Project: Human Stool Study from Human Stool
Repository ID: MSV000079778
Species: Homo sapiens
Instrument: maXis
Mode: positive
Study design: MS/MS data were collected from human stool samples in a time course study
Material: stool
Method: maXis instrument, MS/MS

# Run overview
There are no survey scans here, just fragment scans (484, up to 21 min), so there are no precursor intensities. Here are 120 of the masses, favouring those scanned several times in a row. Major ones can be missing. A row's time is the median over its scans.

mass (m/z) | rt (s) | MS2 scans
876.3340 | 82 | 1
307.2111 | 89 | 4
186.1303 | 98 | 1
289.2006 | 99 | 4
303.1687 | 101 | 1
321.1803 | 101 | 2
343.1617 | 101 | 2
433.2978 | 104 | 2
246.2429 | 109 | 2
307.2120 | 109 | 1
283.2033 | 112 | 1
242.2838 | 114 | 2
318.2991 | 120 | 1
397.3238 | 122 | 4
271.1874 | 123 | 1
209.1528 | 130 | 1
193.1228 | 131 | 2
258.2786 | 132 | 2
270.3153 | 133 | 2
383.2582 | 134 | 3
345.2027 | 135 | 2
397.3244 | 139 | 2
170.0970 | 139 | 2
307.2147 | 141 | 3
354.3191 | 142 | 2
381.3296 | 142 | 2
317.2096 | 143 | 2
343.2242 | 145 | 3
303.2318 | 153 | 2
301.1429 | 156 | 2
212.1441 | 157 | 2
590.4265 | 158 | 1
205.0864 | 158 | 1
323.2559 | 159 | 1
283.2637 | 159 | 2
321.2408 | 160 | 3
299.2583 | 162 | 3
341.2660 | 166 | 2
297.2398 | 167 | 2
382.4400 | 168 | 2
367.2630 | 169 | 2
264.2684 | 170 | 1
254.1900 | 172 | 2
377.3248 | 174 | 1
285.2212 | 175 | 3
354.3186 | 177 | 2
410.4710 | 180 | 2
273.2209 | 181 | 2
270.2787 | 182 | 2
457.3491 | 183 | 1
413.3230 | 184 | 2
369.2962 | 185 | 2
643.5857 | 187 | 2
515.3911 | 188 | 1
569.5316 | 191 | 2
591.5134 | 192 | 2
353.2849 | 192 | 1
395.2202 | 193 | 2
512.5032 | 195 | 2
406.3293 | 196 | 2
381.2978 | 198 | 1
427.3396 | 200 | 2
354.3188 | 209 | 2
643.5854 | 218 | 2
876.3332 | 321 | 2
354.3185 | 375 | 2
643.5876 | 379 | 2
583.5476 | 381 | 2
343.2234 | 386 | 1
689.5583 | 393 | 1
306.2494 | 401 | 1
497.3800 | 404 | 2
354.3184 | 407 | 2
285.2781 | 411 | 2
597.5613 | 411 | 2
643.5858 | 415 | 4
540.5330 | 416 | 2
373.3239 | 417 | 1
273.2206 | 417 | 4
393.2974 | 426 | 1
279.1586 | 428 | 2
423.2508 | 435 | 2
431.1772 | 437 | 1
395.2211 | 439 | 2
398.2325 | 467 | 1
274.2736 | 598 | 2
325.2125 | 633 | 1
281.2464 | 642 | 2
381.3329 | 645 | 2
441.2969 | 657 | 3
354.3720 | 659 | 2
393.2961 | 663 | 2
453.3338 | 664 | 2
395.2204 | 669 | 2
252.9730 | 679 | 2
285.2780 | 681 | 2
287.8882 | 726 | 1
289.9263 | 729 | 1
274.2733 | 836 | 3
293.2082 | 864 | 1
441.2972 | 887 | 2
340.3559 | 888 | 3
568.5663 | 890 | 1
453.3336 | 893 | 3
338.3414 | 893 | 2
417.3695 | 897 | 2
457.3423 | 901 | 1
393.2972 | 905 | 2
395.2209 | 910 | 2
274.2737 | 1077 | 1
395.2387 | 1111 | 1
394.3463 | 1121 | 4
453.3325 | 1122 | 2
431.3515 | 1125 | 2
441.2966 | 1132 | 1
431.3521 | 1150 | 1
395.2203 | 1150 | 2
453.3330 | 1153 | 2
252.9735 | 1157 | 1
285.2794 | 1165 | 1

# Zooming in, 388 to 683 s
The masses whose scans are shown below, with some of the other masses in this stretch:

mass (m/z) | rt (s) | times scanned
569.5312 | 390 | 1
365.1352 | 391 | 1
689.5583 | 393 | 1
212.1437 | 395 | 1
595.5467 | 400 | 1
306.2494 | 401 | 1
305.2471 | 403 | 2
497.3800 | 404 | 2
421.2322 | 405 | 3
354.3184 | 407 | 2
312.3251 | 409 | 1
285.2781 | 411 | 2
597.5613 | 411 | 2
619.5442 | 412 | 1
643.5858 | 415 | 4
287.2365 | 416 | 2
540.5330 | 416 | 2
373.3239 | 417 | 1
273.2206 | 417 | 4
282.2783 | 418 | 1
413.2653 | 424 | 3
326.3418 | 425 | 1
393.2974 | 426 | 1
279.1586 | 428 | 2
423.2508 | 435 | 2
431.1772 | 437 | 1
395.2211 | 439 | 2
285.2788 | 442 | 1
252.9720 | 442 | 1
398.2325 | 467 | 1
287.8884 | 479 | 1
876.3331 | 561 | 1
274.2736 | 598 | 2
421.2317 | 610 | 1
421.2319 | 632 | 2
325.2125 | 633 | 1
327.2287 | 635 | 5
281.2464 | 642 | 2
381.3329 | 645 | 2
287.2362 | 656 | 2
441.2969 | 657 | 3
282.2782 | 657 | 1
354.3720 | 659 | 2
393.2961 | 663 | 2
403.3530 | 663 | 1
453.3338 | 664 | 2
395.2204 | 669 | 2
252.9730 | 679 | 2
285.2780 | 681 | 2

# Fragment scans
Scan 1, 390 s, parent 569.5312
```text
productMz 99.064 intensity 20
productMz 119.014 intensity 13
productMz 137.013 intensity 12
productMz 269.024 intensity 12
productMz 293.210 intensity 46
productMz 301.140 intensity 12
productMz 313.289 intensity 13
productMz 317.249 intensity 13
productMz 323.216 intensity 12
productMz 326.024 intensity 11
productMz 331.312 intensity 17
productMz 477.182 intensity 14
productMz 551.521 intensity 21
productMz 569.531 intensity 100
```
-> Precursor loses H2O to 551.521.

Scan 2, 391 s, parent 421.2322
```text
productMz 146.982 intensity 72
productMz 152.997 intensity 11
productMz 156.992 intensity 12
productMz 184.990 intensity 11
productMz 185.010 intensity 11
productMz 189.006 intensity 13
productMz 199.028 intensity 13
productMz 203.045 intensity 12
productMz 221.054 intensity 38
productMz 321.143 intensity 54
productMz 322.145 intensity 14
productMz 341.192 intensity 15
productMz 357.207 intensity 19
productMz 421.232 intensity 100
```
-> [M+Na]+ of C18H39O7P; best candidate, uncertain: Tri(butoxyethyl)phosphate, CCCCOCCOP(=O)(OCCOCCCC)OCCOCCCC. Estimated probability 0.61. Class: Organic phosphoric acids and derivatives.
Ranked candidates for C18H39O7P [M+Na]+: Tri(butoxyethyl)phosphate, CCCCOCCOP(=O)(OCCOCCCC)OCCOCCCC (0.66); not listed (0.34)
Annotated peaks: m/z 421.232 C18H39NaO7P+ precursor; m/z 357.207 C15H34O7P+ (loss of C3H5Na); m/z 321.143 C12H27NaO6P+ (loss of C6H12O); m/z 146.982 C2H5NaO4P+

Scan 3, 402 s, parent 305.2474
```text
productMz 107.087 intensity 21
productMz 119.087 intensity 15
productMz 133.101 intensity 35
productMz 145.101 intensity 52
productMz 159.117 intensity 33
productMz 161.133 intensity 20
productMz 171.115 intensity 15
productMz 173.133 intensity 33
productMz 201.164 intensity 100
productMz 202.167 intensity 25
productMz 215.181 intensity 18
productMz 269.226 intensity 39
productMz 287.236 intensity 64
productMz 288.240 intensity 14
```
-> Ion formula C20H33O2+; adduct and structure open. Estimated probability 1.00.
Annotated peaks: m/z 287.236 C20H31O+ (loss of H2O); m/z 269.226 C20H29+ (loss of 2 H2O); m/z 215.181 C16H23+ (loss of C4H10O2); m/z 201.164 C15H21+ (loss of C5H12O2); m/z 173.133 C13H17+ (loss of C7H16O2); m/z 161.133 C12H17+ (loss of C8H16O2); m/z 159.117 C12H15+ (loss of C8H18O2); m/z 145.101 C11H13+ (loss of C9H20O2); m/z 133.101 C10H13+ (loss of C10H20O2); m/z 119.087 C9H11+ (loss of C11H22O2); m/z 107.087 C8H11+ (loss of C12H22O2)

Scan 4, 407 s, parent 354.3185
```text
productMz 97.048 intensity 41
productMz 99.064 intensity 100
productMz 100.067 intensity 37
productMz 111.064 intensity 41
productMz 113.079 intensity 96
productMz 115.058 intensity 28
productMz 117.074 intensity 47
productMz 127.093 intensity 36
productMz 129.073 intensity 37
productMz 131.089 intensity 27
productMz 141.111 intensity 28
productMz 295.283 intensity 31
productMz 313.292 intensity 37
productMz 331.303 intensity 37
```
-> No annotation.

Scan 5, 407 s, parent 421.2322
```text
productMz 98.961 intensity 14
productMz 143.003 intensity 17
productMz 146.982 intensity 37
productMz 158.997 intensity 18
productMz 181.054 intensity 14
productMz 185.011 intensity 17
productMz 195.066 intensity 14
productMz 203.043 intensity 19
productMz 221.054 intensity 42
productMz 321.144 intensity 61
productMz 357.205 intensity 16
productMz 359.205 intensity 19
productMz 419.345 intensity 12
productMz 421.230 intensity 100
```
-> Likely Tri(butoxyethyl)phosphate, CCCCOCCOP(=O)(OCCOCCCC)OCCOCCCC (C18H39O7P, [M+Na]+). Estimated probability 0.77.
Ranked candidates for C18H39O7P [M+Na]+: Tri(butoxyethyl)phosphate, CCCCOCCOP(=O)(OCCOCCCC)OCCOCCCC (0.77); tris(6-hydroxyhexyl) phosphate, O=P(OCCCCCCO)(OCCCCCCO)OCCCCCCO (0.06); tris[2-(2-methylpropoxy)ethyl] phosphate, CC(C)COCCOP(=O)(OCCOCC(C)C)OCCOCC(C)C (0.04); not listed (0.13)
Annotated peaks: m/z 421.230 C18H39NaO7P+ precursor; m/z 357.205 C15H34O7P+ (*COCCOP(=O)(OCCOCCCC)OCCOCCCC); m/z 321.144 C12H27NaO6P+ (loss of C6H12O); m/z 203.043 C6H13NaO4P+; m/z 146.982 C2H5NaO4P+

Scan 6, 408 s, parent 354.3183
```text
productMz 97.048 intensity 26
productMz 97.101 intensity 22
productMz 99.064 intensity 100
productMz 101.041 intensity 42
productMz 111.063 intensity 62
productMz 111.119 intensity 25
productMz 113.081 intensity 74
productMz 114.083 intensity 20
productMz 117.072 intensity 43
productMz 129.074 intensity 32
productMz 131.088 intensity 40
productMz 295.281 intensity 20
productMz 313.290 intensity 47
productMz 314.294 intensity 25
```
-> By mass alone: 113.081 C4H9N4+, 97.101 C7H13+.

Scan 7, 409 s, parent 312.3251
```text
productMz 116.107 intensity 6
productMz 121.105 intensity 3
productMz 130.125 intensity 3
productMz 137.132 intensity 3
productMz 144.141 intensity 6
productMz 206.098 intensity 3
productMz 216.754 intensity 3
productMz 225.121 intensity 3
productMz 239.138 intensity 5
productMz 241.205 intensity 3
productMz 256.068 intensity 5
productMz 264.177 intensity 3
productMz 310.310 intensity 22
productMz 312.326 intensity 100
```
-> Formula candidates: C20H42NO+, score 0.09.

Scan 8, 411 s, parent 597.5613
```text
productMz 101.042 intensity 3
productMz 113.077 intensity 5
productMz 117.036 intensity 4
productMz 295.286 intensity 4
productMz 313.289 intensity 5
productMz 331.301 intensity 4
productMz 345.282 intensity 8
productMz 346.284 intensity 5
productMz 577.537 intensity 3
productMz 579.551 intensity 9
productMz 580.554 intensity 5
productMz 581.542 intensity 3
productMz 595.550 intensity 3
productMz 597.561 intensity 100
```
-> Precursor loses H2O to 579.551. Formula candidates: C41H73O2+, score 0.84. If right, neutral C41H72O2, [M+H]+. If C41H73O2+: peaks explained: 579.551 C41H71O+, 345.282 C23H37O2+, 331.301 C23H39O+, 313.289 C23H37+.

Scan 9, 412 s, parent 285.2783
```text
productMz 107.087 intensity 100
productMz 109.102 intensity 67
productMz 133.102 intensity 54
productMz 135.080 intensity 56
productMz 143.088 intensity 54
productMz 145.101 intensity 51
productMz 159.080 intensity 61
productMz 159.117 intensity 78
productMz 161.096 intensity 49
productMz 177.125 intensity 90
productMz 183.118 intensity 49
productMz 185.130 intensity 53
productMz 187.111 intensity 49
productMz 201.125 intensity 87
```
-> Best ion formula, uncertain: C18H37O2+. This scan alone may not settle the call.

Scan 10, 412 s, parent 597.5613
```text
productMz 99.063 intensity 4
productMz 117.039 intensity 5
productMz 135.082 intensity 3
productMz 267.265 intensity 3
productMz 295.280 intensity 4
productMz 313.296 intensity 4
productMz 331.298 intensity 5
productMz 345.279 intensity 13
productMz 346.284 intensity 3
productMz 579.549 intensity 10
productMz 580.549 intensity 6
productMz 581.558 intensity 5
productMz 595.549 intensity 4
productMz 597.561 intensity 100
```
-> Precursor loses H2O to 579.549. Formula candidates: C36H73N2O4+, score 0.09.

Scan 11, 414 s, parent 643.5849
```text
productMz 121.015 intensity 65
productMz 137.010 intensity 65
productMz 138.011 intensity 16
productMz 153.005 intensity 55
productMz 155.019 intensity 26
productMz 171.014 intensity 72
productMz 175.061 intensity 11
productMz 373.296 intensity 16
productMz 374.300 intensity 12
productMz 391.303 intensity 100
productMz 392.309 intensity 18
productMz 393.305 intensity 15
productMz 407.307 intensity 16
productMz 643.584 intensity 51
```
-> Not annotated.

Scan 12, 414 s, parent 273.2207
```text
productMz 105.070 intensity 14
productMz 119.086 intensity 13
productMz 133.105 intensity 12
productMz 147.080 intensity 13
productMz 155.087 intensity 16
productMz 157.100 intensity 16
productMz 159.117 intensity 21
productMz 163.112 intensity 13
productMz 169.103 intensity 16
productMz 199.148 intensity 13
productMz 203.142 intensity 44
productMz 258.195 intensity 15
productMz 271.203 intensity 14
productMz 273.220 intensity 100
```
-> Best ion formula, uncertain: C19H29O+. Estimated probability 0.85.
Annotated peaks: m/z 273.220 C19H29O+ precursor; m/z 203.142 C14H19O+ (loss of C5H10); m/z 199.148 C15H19+ (loss of C4H10O); m/z 163.112 C11H15O+ (loss of C8H14); m/z 159.117 C12H15+ (loss of C7H14O); m/z 157.100 C12H13+ (loss of C7H16O); m/z 147.080 C10H11O+ (loss of C9H18); m/z 119.086 C9H11+ (loss of C10H18O); m/z 105.070 C8H9+ (loss of C11H20O)

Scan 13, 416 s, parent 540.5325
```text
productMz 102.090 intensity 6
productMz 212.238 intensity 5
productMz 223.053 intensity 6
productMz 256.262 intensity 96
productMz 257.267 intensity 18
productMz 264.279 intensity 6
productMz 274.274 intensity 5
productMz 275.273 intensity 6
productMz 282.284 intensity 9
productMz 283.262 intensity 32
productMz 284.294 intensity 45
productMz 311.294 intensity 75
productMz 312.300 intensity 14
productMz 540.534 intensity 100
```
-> Ion formula C34H70NO3+; adduct and structure open. Estimated probability 0.99.
Annotated peaks: m/z 540.534 C34H70NO3+ precursor; m/z 311.294 C20H39O2+; m/z 284.294 C18H38NO+; m/z 283.262 C18H35O2+; m/z 275.273 C20H35+; m/z 274.274 C16H36NO2+; m/z 256.262 C16H34NO+; m/z 212.238 C14H30N+; m/z 102.090 C5H12NO+

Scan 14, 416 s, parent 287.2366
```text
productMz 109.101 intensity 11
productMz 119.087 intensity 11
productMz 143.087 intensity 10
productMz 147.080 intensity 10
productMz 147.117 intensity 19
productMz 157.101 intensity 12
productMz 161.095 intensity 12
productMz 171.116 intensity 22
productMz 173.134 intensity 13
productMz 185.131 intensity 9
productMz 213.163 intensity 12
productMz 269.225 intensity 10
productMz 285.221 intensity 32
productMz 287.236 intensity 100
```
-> Ion formula C20H31O+; adduct and structure open. Estimated probability 1.00.
Annotated peaks: m/z 287.236 C20H31O+ precursor; m/z 269.225 C20H29+ (loss of H2O); m/z 213.163 C16H21+ (loss of C4H10O); m/z 185.131 C14H17+ (loss of C6H14O); m/z 173.134 C13H17+ (loss of C7H14O); m/z 171.116 C13H15+ (loss of C7H16O); m/z 161.095 C11H13O+ (loss of C9H18); m/z 157.101 C12H13+ (loss of C8H18O); m/z 147.117 C11H15+ (loss of C9H16O); m/z 147.080 C10H11O+ (loss of C10H20); m/z 143.087 C11H11+ (loss of C9H20O); m/z 119.087 C9H11+ (loss of C11H20O); m/z 109.101 C8H13+ (loss of C12H18O)

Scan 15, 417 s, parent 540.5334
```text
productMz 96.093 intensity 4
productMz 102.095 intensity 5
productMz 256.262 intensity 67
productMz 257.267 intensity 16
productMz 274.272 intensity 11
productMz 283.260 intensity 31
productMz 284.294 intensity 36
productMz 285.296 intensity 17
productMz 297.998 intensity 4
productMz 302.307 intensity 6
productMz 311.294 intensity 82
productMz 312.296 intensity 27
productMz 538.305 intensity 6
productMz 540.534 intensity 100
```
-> Ion formula C34H70NO3+; adduct and structure open. Estimated probability 0.99.
Annotated peaks: m/z 540.534 C34H70NO3+ precursor; m/z 311.294 C20H39O2+; m/z 302.307 C18H40NO2+; m/z 284.294 C18H38NO+; m/z 283.260 C18H35O2+; m/z 274.272 C16H36NO2+; m/z 256.262 C16H34NO+

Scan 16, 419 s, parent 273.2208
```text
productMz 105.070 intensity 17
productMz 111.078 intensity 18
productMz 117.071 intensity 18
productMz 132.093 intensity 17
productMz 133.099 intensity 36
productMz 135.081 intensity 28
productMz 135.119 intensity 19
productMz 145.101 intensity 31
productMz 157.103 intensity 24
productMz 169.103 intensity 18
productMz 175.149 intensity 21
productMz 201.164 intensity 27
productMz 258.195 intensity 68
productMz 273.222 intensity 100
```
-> Best ion formula, uncertain: C19H29O+. Estimated probability 0.90.
Ranked candidates for C19H28O [M+H]+: 2-Androstenone, CC12CCC3C(CCC4CC=CCC43C)C1CCC2=O (0.20); not listed (0.80)
Annotated peaks: m/z 273.222 C19H29O+ precursor; m/z 201.164 C15H21+ (loss of C4H8O); m/z 175.149 C13H19+ (loss of C6H10O); m/z 145.101 C11H13+ (loss of C8H16O); m/z 135.119 C10H15+ (loss of C9H14O); m/z 135.081 C9H11O+ (loss of C10H18); m/z 117.071 C9H9+ (loss of C10H20O); m/z 105.070 C8H9+ (loss of C11H20O)

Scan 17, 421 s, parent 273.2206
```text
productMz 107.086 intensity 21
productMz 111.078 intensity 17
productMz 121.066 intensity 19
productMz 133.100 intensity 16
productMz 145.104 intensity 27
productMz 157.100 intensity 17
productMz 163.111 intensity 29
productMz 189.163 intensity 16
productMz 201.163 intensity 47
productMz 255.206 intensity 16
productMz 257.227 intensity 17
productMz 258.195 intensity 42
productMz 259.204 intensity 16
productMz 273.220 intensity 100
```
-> Ion formula C19H29O+; adduct and structure open. Estimated probability 0.94.
Annotated peaks: m/z 273.220 C19H29O+ precursor; m/z 259.204 C18H27O+ (loss of CH2); m/z 201.163 C15H21+ (loss of C4H8O); m/z 189.163 C14H21+ (loss of C5H8O); m/z 163.111 C11H15O+ (loss of C8H14); m/z 157.100 C12H13+ (loss of C7H16O); m/z 133.100 C10H13+ (loss of C9H16O); m/z 121.066 C8H9O+ (loss of C11H20); m/z 107.086 C8H11+ (loss of C11H18O)

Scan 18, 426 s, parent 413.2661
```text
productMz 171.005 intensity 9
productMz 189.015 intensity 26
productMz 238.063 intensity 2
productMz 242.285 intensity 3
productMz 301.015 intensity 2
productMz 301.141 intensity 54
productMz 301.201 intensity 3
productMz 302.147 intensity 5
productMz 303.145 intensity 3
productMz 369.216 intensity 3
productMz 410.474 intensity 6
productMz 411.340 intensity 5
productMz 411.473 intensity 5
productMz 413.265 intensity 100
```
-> [M+Na]+ of C24H38O4; a weak lead is Dioctyl Phthalate, CCCCCCCCOC(=O)c1ccccc1C(=O)OCCCCCCCC or something close to it. Estimated probability 0.55. Class: Benzene and substituted derivatives.
Ranked candidates for C24H38O4 [M+Na]+: Dioctyl Phthalate, CCCCCCCCOC(=O)c1ccccc1C(=O)OCCCCCCCC (0.34); Diisooctyl phthalate, CC(C)CCCCCOC(=O)c1ccccc1C(=O)OCCCCCC(C)C (0.24); CCCCCCC(C)OC(=O)c1ccccc1C(=O)OC(C)CCCCCC (0.04); not listed (0.38)
Annotated peaks: m/z 413.265 C24H38NaO4+ precursor; m/z 301.141 C16H22NaO4+ (loss of C8H16); m/z 189.015 C8H6NaO4+

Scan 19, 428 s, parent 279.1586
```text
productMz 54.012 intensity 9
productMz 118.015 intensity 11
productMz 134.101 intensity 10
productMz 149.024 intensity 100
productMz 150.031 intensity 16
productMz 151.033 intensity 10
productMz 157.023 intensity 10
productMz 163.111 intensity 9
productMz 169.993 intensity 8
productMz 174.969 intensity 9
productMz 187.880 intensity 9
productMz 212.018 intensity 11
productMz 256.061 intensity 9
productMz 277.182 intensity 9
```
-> Ion formula C16H23O4+; adduct and structure open. Estimated probability 0.96. Class: Benzene and substituted derivatives.
Ranked candidates for C16H22O4 [M+H]+: Dibutyl phthalate, CCCCOC(=O)c1ccccc1C(=O)OCCCC (0.10); Octyl hydrogen phthalate, CCCCCCCCOC(=O)c1ccccc1C(=O)O (0.05); 2-(2-methylheptoxycarbonyl)benzoic acid, CCCCCC(C)COC(=O)c1ccccc1C(=O)O (0.03); not listed (0.82)
Annotated peaks: m/z 163.111 C11H15O+ (loss of C5H8O3); m/z 149.024 C8H5O3+ (loss of C8H18O)

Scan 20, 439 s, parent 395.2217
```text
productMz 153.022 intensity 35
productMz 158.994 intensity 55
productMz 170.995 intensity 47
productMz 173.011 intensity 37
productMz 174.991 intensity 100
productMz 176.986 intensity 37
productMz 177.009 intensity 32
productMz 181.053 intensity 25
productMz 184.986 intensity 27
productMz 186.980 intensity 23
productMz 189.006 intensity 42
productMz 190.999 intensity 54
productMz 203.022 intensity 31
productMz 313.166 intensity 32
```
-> Reads as metal adduct ion. This scan alone may not settle the call. Estimated probability 0.61.

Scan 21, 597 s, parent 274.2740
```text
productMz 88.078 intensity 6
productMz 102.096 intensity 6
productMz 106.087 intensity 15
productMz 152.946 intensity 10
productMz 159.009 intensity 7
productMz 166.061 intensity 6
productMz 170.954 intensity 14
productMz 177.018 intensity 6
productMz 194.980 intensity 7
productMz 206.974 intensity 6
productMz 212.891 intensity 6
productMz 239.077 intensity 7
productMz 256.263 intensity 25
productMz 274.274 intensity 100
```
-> Best ion formula, uncertain: C16H36NO2+.

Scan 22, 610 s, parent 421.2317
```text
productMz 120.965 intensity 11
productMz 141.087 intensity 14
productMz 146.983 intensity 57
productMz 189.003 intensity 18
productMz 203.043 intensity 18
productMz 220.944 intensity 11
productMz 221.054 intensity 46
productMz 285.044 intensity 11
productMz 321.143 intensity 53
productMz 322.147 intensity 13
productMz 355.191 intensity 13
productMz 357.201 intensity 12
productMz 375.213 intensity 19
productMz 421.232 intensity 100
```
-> [M+Na]+ of C18H39O7P; best candidate, uncertain: Tri(butoxyethyl)phosphate, CCCCOCCOP(=O)(OCCOCCCC)OCCOCCCC.

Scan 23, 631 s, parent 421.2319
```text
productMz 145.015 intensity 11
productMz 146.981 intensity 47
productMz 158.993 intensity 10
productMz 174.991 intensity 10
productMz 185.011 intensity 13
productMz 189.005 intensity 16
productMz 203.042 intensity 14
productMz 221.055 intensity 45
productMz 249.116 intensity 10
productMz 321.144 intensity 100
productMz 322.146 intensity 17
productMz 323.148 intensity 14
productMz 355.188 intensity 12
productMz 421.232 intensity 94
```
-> [M+Na]+ of C18H39O7P; best candidate, uncertain: Tri(butoxyethyl)phosphate, CCCCOCCOP(=O)(OCCOCCCC)OCCOCCCC. Estimated probability 0.61.
Ranked candidates for C18H39O7P [M+Na]+: Tri(butoxyethyl)phosphate, CCCCOCCOP(=O)(OCCOCCCC)OCCOCCCC (0.68); not listed (0.32)
Annotated peaks: m/z 421.232 C18H39NaO7P+ precursor; m/z 355.188 C15H32O7P+ (loss of C3H7Na); m/z 321.144 C12H27NaO6P+ (loss of C6H12O); m/z 203.042 C6H13NaO4P+; m/z 146.981 C2H5NaO4P+

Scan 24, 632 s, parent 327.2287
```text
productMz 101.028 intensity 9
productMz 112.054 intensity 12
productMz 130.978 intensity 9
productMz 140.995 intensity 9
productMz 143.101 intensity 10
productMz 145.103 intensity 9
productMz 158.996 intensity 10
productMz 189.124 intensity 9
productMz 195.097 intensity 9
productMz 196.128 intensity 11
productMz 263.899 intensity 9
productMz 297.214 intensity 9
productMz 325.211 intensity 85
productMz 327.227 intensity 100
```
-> Best ion formula, uncertain: C20H32NaO2+. This ion alone may not settle the call.

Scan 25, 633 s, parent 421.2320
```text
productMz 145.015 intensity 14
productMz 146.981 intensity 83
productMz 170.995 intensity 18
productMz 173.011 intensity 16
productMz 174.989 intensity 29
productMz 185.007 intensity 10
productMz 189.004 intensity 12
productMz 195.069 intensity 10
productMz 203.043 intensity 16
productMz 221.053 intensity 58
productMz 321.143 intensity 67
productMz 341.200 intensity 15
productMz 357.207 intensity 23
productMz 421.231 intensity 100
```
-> [M+Na]+ of C18H39O7P; best candidate, uncertain: Tri(butoxyethyl)phosphate, CCCCOCCOP(=O)(OCCOCCCC)OCCOCCCC. Estimated probability 0.61.
Ranked candidates for C18H39O7P [M+Na]+: Tri(butoxyethyl)phosphate, CCCCOCCOP(=O)(OCCOCCCC)OCCOCCCC (0.65); not listed (0.35)
Annotated peaks: m/z 421.231 C18H39NaO7P+ precursor; m/z 357.207 C15H34O7P+ (loss of C3H5Na); m/z 321.143 C12H27NaO6P+ (loss of C6H12O); m/z 203.043 C6H13NaO4P+; m/z 146.981 C2H5NaO4P+

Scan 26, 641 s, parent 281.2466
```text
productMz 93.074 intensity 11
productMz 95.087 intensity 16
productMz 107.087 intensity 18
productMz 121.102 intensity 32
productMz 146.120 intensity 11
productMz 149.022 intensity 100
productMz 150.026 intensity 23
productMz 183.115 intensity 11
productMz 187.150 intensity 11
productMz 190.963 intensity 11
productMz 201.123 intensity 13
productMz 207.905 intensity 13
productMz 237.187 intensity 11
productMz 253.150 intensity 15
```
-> Best ion formula, uncertain: C18H33O2+. Some main peaks are unassigned, so the spectrum may be mixed.

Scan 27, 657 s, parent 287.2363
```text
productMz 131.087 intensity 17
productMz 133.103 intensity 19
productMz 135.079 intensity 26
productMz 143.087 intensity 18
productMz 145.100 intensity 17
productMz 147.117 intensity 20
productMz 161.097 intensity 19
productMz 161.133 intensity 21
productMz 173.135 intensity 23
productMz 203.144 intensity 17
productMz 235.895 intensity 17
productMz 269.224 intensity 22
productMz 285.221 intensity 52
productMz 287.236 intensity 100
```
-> Ion formula C20H31O+; adduct and structure open. Estimated probability 0.99.
Annotated peaks: m/z 287.236 C20H31O+ precursor; m/z 269.224 C20H29+ (loss of H2O); m/z 203.144 C14H19O+ (loss of C6H12); m/z 161.133 C12H17+ (loss of C8H14O); m/z 161.097 C11H13O+ (loss of C9H18); m/z 147.117 C11H15+ (loss of C9H16O); m/z 145.100 C11H13+ (loss of C9H18O); m/z 143.087 C11H11+ (loss of C9H20O); m/z 135.079 C9H11O+ (loss of C11H20); m/z 131.087 C10H11+ (loss of C10H20O)

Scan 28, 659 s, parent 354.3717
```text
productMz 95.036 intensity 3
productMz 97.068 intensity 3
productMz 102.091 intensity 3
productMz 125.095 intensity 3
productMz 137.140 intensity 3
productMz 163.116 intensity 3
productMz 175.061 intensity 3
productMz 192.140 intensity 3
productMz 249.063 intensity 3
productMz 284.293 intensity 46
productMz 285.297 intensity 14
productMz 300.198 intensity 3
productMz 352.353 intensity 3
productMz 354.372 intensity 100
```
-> C23H48NO+; most likely C23H47NO as [M+H]+. No structure assigned. Estimated probability 0.92. Class: Fatty Acyls.
Ranked candidates for C23H47NO [M+H]+: amylamine-C18:0, CCCCCCCCCCCCCCCCCC(=O)NCCCCC (0.07); N-(3-methylbutyl)octadecanamide, CCCCCCCCCCCCCCCCCC(=O)NCCC(C)C (0.04); not listed (0.89)
Annotated peaks: m/z 354.372 C23H48NO+ precursor; m/z 284.293 C18H38NO+ (loss of C5H10); m/z 125.095 C8H13O+; m/z 102.091 C5H12NO+

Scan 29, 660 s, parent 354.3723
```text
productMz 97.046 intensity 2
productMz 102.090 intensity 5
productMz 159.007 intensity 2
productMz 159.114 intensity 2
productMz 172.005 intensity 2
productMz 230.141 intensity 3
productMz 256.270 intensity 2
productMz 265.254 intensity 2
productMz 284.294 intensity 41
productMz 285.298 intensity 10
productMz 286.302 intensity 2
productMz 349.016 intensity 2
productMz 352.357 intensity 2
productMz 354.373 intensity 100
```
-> C23H48NO+; most likely C23H47NO as [M+H]+. No structure assigned. Estimated probability 0.97.
Annotated peaks: m/z 354.373 C23H48NO+ precursor; m/z 284.294 C18H38NO+ (loss of C5H10); m/z 102.090 C5H12NO+

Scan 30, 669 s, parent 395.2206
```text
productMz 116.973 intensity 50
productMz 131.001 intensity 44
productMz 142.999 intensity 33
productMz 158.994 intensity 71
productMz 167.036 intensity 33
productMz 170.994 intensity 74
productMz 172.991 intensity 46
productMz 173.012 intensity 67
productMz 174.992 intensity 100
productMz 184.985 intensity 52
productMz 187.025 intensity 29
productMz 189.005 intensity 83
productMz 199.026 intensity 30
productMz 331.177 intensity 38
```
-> Reads as metal adduct ion. This scan alone may not settle the call. Estimated probability 0.53.

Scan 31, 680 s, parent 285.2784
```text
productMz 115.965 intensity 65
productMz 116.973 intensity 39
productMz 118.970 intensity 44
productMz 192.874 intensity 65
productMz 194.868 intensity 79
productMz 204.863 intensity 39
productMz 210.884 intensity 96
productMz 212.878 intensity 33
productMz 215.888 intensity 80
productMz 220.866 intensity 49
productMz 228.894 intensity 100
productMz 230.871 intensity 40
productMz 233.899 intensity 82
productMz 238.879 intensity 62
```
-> Reads as inorganic or metal-containing ion. Estimated probability 0.80.

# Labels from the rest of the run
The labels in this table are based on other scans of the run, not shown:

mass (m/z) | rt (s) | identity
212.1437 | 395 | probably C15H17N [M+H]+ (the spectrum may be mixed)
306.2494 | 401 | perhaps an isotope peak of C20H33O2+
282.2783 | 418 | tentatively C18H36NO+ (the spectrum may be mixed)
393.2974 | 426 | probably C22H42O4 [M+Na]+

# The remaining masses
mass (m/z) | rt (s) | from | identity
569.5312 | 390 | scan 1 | no label
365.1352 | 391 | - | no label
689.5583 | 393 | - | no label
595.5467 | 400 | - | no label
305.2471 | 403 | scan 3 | C20H33O2+
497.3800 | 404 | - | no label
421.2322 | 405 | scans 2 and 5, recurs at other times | likely Tri(butoxyethyl)phosphate, C18H39O7P [M+Na]+, usually a lab contaminant (perhaps background, or a peak's tail)
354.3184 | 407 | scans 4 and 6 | no label
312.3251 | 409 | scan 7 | no label
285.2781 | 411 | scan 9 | tentatively C18H37O2+
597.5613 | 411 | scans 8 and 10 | no label
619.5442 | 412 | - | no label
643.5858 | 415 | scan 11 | no label
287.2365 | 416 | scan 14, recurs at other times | C20H31O+ (perhaps background, or a peak's tail)
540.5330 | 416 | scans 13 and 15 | C34H70NO3+
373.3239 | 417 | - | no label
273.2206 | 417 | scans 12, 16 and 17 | tentatively C19H29O+
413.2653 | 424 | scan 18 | tentatively Dioctyl Phthalate or an isomer, C24H38O4 [M+Na]+, usually a lab contaminant
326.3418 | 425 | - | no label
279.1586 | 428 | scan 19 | C16H23O4+
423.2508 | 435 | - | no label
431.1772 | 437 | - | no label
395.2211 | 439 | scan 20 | probably a metal adduct ion
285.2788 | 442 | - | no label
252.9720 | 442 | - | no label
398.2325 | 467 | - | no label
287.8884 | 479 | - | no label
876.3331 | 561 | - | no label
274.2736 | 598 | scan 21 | tentatively C16H36NO2+
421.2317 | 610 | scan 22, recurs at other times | tentatively Tri(butoxyethyl)phosphate, C18H39O7P [M+Na]+, usually a lab contaminant (perhaps background, or a peak's tail)
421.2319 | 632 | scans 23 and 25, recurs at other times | tentatively Tri(butoxyethyl)phosphate, C18H39O7P [M+Na]+, usually a lab contaminant (perhaps background, or a peak's tail)
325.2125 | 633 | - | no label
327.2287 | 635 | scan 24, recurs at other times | tentatively C20H32NaO2+ (perhaps background, or a peak's tail)
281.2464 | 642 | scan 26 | tentatively C18H33O2+ (the spectrum may be mixed)
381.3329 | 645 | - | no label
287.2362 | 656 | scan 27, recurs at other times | C20H31O+ (perhaps background, or a peak's tail)
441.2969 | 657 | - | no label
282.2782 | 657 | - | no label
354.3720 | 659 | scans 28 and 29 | probably C23H47NO [M+H]+
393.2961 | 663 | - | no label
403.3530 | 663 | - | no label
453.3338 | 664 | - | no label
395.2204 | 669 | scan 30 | probably a metal adduct ion
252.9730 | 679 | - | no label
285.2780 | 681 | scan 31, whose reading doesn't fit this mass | no label